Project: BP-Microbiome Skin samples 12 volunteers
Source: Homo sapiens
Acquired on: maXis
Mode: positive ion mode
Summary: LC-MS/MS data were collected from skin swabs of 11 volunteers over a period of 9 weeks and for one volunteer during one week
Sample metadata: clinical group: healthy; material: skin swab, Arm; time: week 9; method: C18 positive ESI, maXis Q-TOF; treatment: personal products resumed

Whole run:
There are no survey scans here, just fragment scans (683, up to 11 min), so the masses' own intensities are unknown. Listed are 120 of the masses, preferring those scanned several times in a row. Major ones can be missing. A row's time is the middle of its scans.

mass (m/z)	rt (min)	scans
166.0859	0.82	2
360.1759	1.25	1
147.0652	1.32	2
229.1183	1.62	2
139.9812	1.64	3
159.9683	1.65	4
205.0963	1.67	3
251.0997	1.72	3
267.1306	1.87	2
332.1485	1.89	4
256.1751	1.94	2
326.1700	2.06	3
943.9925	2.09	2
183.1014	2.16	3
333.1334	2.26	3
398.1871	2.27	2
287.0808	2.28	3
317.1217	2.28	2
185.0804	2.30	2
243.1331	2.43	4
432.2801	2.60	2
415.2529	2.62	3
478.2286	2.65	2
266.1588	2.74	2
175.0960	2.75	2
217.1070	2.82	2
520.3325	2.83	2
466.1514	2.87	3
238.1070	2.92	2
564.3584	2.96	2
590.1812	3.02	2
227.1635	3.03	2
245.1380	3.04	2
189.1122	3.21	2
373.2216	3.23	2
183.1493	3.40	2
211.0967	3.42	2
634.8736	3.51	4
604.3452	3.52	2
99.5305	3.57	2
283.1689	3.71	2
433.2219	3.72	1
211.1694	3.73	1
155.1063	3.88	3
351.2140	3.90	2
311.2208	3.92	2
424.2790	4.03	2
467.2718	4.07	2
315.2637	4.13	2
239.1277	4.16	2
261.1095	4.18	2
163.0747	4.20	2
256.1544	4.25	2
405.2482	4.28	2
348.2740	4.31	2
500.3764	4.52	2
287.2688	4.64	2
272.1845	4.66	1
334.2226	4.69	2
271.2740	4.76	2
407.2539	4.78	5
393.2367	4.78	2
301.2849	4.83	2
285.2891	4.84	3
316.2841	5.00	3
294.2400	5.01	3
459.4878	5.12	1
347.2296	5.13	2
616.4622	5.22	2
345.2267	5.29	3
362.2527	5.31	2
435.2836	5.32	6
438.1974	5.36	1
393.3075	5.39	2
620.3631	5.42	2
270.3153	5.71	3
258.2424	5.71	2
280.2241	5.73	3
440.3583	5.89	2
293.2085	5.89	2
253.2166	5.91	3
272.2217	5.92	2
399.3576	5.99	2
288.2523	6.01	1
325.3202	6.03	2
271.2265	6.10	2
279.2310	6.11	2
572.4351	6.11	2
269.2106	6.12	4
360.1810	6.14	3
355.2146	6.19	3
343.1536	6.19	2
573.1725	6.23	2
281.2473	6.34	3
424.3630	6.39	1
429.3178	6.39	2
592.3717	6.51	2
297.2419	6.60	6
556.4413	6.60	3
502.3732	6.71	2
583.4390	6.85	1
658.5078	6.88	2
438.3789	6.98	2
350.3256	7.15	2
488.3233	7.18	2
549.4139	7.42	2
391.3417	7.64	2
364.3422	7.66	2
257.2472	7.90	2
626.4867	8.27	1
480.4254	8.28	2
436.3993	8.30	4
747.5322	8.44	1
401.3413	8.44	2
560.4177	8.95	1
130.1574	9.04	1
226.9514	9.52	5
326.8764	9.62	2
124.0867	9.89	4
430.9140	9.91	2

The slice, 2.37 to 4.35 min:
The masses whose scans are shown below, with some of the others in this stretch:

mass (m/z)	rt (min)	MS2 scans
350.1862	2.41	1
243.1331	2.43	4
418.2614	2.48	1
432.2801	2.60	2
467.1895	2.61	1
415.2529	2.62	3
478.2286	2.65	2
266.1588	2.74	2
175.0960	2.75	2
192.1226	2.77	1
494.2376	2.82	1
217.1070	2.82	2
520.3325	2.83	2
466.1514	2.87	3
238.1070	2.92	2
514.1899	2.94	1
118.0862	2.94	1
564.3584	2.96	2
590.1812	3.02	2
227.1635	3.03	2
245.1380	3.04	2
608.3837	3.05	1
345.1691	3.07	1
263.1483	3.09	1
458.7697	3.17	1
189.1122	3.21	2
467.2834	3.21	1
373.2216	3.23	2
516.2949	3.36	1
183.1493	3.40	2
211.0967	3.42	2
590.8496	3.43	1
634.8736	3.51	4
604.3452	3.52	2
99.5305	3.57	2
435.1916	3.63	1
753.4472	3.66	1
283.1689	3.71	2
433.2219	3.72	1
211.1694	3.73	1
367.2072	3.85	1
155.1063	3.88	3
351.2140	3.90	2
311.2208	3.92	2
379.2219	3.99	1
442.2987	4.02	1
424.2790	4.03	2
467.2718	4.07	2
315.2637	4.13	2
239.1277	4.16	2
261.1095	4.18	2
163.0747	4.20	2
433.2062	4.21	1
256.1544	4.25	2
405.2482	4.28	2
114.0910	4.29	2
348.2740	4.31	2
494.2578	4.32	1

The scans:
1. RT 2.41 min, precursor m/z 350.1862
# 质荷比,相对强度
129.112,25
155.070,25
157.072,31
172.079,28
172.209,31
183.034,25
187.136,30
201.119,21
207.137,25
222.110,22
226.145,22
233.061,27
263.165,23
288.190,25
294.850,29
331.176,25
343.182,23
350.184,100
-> Best ion formula, uncertain: C21H24N3O2+.

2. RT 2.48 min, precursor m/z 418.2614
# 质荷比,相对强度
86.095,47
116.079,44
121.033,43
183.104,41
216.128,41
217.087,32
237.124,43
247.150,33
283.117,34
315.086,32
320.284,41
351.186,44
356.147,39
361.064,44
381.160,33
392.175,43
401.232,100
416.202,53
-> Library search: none. Formula: undetermined. Precursor loses NH3 to 401.232, H3PO4 to 320.284. Low-mass fragments fit 86.095 C5H12N+. Often a marker: 86.095 (leucine or isoleucine immonium); isomers are possible.

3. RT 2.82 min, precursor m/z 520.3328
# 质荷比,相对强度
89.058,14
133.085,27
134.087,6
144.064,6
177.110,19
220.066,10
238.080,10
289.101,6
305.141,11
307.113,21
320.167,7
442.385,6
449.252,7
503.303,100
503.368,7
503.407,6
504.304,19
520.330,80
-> [M+NH4]+ of C22H46O12, probably undecaethylene glycol, OCCOCCOCCOCCOCCOCCOCCOCCOCCOCCOCCO. A better scan would help confirm this.
Candidates for C22H46O12 [M+NH4]+, with the chance of each: undecaethylene glycol, OCCOCCOCCOCCOCCOCCOCCOCCOCCOCCOCCO (0.78); something else (0.22)
Fragment ions: m/z 520.330 C22H50NO12+ (precursor); m/z 503.303 C22H47O12+ (loss of NH3); m/z 133.085 C6H13O3+ (*CCOCCOCCO)

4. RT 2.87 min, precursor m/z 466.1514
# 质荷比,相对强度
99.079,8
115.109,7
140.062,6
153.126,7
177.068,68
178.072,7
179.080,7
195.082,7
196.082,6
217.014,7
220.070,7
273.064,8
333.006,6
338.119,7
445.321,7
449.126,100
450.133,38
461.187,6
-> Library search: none. Tentative formulas, best first: C17H28N3O10S+ 0.11. Precursor loses NH3 to 449.126.

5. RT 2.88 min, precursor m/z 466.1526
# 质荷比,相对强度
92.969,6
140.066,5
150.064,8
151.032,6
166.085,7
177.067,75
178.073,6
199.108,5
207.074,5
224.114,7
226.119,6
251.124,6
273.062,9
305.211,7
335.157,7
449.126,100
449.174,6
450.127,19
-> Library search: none. Tentative formulas, best first: C17H28N3O10S+ 0.11. Precursor loses NH3 to 449.126.

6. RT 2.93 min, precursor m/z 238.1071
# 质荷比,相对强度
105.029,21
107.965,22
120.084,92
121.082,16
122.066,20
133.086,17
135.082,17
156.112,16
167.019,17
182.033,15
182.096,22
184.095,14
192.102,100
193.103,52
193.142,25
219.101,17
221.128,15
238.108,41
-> Tentatively N-lactoyl-phenylalanine, CC(O)C(=O)NC(Cc1ccccc1)C(=O)O or a related isomer (C12H15NO4, [M+H]+). Some main peaks are unassigned, so the spectrum may be mixed.

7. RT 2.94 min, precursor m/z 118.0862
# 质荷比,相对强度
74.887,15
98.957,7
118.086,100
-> Best ion formula, uncertain: C5H12NO2+. A better scan would help confirm this.

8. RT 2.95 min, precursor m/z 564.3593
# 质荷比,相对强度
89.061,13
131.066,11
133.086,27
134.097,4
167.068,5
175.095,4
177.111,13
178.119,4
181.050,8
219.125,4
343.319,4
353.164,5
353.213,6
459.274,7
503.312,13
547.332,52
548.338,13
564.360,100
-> [M+NH4]+ of C24H50O13, probably dodecaethylene glycol, OCCOCCOCCOCCOCCOCCOCCOCCOCCOCCOCCOCCO. A better scan would help confirm this.
Candidates for C24H50O13 [M+NH4]+, with the chance of each: dodecaethylene glycol, OCCOCCOCCOCCOCCOCCOCCOCCOCCOCCOCCOCCO (0.78); something else (0.22)
Fragment ions: m/z 564.360 C24H54NO13+ (precursor); m/z 547.332 C24H51O13+ (loss of NH3); m/z 343.319 C21H43O3+; m/z 181.050 C9H9O4+; m/z 177.111 C8H17O4+ (*CCOCCOCCOCCO); m/z 175.095 C8H15O4+; m/z 133.086 C6H13O3+ (*CCOCCOCCO)

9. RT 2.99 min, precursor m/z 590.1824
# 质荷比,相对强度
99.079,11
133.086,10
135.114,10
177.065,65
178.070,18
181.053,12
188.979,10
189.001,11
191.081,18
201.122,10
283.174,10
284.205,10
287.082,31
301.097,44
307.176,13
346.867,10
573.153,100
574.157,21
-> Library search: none. Tentative formulas, best first: C27H32N3O10S+ 0.11; C21H33N3NaO15+ 0.09. Precursor loses NH3 to 573.153.

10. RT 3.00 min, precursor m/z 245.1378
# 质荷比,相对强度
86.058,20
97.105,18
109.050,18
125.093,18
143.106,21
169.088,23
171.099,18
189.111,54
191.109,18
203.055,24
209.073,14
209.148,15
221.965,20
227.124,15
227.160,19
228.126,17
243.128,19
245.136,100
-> Best ion formula, uncertain: C12H21O5+. A better scan would help confirm this.

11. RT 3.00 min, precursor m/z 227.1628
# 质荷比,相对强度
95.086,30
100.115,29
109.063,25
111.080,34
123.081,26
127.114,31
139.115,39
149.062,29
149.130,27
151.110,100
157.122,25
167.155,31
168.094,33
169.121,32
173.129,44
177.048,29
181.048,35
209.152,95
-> The ion is C13H23O3+. A better scan would help confirm this. Some main peaks are unassigned, so the spectrum may be mixed.

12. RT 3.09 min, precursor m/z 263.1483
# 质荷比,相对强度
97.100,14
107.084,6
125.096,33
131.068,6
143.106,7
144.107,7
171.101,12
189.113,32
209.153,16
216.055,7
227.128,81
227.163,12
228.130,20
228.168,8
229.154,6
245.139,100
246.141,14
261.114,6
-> A weak lead: MG 9:1;O2, C12H22O6, [M+H]+.
Fragment ions: m/z 245.139 C12H21O5+ (loss of H2O); m/z 227.128 C12H19O4+ (loss of 2 H2O); m/z 189.113 C9H17O4+ (loss of C3H6O2); m/z 171.101 C9H15O3+ (loss of C3H8O3); m/z 143.106 C8H15O2+ (loss of C4H8O4); m/z 125.096 C8H13O+ (loss of C4H10O5); m/z 107.084 C8H11+; m/z 97.100 C7H13+ (loss of C5H10O6)

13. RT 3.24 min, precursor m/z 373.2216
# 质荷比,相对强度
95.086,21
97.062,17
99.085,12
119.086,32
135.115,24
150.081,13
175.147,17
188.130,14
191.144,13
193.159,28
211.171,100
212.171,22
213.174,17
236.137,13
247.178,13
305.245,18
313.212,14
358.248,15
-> The ion is C19H33O7+. Some main peaks are unassigned, so the spectrum may be mixed.

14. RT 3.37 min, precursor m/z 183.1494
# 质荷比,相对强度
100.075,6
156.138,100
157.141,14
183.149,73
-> C10H19N2O+; most likely C10H18N2O as [M+H]+. No structure assigned. A better scan would help confirm this.
Fragment ions: m/z 183.149 C10H19N2O+ (precursor); m/z 156.138 C9H18NO+ (loss of HCN); m/z 100.075 C5H10NO+ (loss of C5H9N)

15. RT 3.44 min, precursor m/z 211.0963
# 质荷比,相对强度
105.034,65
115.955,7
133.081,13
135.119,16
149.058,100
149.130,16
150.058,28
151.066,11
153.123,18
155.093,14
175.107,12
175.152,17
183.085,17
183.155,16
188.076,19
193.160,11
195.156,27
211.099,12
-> Best ion formula, uncertain: C11H15O4+. Some main peaks are unassigned, so the spectrum may be mixed.

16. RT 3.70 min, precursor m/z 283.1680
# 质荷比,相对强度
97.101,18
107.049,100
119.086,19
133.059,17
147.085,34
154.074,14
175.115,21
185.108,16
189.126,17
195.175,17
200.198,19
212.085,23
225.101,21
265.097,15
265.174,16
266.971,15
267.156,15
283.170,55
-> Best ion formula, uncertain: C19H23O2+. A better scan would help confirm this. Some main peaks are unassigned, so the spectrum may be mixed.

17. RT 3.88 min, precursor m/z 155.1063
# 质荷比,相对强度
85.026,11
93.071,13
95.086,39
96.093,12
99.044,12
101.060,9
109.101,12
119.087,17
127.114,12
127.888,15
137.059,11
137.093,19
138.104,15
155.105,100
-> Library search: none. Formula: undetermined. Precursor loses CH2O2 to 109.101, C4H8 to 99.044. Low-mass fragments fit 109.101 C8H13+, 95.086 C7H11+, 93.071 C7H9+.

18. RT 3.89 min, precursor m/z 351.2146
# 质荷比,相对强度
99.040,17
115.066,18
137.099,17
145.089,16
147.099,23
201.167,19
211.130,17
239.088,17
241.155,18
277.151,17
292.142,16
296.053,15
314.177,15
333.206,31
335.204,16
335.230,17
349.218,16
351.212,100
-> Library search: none. Formula: undetermined. Precursor loses H2O to 333.206, C3H9N to 292.142.

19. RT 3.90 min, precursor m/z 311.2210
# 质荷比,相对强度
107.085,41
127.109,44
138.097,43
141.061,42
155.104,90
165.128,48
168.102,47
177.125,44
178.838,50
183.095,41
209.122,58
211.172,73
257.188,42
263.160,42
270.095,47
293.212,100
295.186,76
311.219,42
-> Best ion formula, uncertain: C18H31O4+. A better scan would help confirm this. Some main peaks are unassigned, so the spectrum may be mixed.

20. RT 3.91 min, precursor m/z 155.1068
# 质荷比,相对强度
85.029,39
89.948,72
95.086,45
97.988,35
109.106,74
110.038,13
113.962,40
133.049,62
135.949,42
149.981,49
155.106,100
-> C9H15O2+; most likely C9H14O2 as [M+H]+. No structure assigned. Some main peaks are unassigned, so the spectrum may be mixed.

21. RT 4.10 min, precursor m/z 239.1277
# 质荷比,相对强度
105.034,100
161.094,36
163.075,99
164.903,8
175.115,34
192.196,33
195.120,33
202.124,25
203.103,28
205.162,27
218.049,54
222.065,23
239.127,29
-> The ion is C13H19O4+. A better scan would help confirm this.

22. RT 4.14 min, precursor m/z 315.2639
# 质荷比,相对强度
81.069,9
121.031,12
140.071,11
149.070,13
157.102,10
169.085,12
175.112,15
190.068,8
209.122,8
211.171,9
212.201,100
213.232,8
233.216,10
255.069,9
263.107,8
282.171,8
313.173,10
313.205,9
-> [M+H]+ of C17H34N2O3; best candidate, uncertain: 2-[3-(decanoylamino)propyl-dimethylazaniumyl]acetate, CCCCCCCCCC(=O)NCCC[N+](C)(C)CC(=O)[O-]. A better scan would help confirm this.
Candidates for C17H34N2O3 [M+H]+, with the chance of each: 2-[3-(decanoylamino)propyl-dimethylazaniumyl]acetate, CCCCCCCCCC(=O)NCCC[N+](C)(C)CC(=O)[O-] (0.62); something else (0.38)
Fragment ions: m/z 213.232 C13H29N2+ (loss of C4H6O3); m/z 212.201 C13H26NO+ (loss of C4H9NO2); m/z 211.171 C13H23O2+ (loss of C4H12N2O); m/z 169.085 C9H13O3+; m/z 157.102 C12H13+; m/z 140.071 C7H10NO2+; m/z 81.069 C6H9+

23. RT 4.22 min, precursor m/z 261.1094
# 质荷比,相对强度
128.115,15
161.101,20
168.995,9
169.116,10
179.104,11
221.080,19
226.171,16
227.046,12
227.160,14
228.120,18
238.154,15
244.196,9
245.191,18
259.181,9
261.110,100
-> Best ion formula, uncertain: C13H18NaO4+. A better scan would help confirm this.

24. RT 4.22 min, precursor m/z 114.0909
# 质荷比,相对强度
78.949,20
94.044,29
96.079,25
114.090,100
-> Best ion formula, uncertain: C6H12NO+.

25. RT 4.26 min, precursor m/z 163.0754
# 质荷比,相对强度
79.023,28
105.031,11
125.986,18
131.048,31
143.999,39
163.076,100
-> Best ion formula, uncertain: C10H11O2+.

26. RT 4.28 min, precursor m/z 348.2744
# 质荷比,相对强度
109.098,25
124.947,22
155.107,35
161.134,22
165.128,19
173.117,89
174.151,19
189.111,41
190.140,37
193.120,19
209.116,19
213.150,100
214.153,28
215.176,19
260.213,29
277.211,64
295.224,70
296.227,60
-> Best ion formula, uncertain: C18H38NO5+. Some main peaks are unassigned, so the spectrum may be mixed.

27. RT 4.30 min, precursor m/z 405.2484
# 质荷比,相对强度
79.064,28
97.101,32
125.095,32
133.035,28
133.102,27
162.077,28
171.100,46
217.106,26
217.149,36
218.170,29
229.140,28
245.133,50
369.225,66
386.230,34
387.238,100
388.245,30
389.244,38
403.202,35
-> Best ion formula, uncertain: C21H35F2O5+. A better scan would help confirm this.

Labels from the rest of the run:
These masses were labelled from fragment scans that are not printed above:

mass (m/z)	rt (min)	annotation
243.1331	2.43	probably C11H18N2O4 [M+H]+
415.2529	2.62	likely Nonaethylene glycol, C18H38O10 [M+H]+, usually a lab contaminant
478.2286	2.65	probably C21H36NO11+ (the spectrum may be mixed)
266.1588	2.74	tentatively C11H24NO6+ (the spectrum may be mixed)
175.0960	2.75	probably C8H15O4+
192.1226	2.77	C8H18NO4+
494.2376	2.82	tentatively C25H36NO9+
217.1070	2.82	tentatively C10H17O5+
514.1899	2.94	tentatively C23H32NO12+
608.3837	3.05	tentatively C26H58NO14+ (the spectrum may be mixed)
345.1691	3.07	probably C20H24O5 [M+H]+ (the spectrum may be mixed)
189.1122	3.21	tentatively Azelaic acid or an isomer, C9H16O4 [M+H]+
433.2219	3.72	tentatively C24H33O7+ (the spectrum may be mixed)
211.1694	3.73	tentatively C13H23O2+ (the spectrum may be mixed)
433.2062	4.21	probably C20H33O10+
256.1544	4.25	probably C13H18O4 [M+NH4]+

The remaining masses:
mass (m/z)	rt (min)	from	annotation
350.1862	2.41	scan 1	tentatively C21H24N3O2+
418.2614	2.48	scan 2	no label
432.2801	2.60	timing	probably [M+NH4]+ of the molecule that gives 415.2529 (likely Nonaethylene glycol), usually a lab contaminant
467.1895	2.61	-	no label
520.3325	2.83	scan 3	likely undecaethylene glycol, C22H46O12 [M+NH4]+, usually a lab contaminant
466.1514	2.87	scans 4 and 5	no label
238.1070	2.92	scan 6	tentatively N-lactoyl-phenylalanine or an isomer, C12H15NO4 [M+H]+ (the spectrum may be mixed)
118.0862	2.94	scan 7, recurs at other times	tentatively C5H12NO2+ (perhaps background, or a peak's tail)
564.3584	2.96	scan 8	likely dodecaethylene glycol, C24H50O13 [M+NH4]+, usually a lab contaminant
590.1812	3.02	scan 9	no label
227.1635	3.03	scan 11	probably C13H23O3+ (the spectrum may be mixed)
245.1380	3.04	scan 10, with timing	probably [M+H-H2O]+ of the molecule that gives 263.1483 (tentatively MG 9:1;O2)
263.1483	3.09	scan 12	tentatively MG 9:1;O2, C12H22O6 [M+H]+
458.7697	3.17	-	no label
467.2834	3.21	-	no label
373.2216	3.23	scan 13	probably C19H33O7+ (the spectrum may be mixed)
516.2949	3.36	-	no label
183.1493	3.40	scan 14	probably C10H18N2O [M+H]+
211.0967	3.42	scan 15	tentatively C11H15O4+ (the spectrum may be mixed)
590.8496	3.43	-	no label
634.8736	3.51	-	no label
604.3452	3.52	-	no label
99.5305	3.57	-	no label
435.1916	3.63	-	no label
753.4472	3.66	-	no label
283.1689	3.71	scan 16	tentatively C19H23O2+ (the spectrum may be mixed)
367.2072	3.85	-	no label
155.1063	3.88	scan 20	probably C9H14O2 [M+H]+ (the spectrum may be mixed)
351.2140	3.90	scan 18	no label
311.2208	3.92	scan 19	tentatively C18H31O4+ (the spectrum may be mixed)
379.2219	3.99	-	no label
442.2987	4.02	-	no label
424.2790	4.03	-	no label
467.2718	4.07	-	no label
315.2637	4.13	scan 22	tentatively 2-[3-(decanoylamino)propyl-dimethylazaniumyl]acetate, C17H34N2O3 [M+H]+, usually a lab contaminant
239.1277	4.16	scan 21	probably C13H19O4+
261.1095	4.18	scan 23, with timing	probably [M+Na]+ of the molecule that gives 256.1544 (C13H18O4)
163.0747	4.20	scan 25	tentatively C10H11O2+
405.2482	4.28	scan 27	tentatively C21H35F2O5+
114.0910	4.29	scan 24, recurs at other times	tentatively C6H12NO+ (perhaps background, or a peak's tail)
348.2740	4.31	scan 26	tentatively C18H38NO5+ (the spectrum may be mixed)
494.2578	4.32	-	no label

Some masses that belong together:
- At 2.62 min, 2 masses probably come from one molecule, likely Nonaethylene glycol (C18H38O10), usually a lab contaminant: 415.2529 [M+H]+ and 432.2801 [M+NH4]+.
- At 3.09 min, 2 masses probably come from one molecule, tentatively MG 9:1;O2 (C12H22O6): 263.1483 [M+H]+ and 245.1380 [M+H-H2O]+.
- At 4.25 min, 2 masses probably come from one molecule, C13H18O4: 256.1544 [M+NH4]+ and 261.1095 [M+Na]+.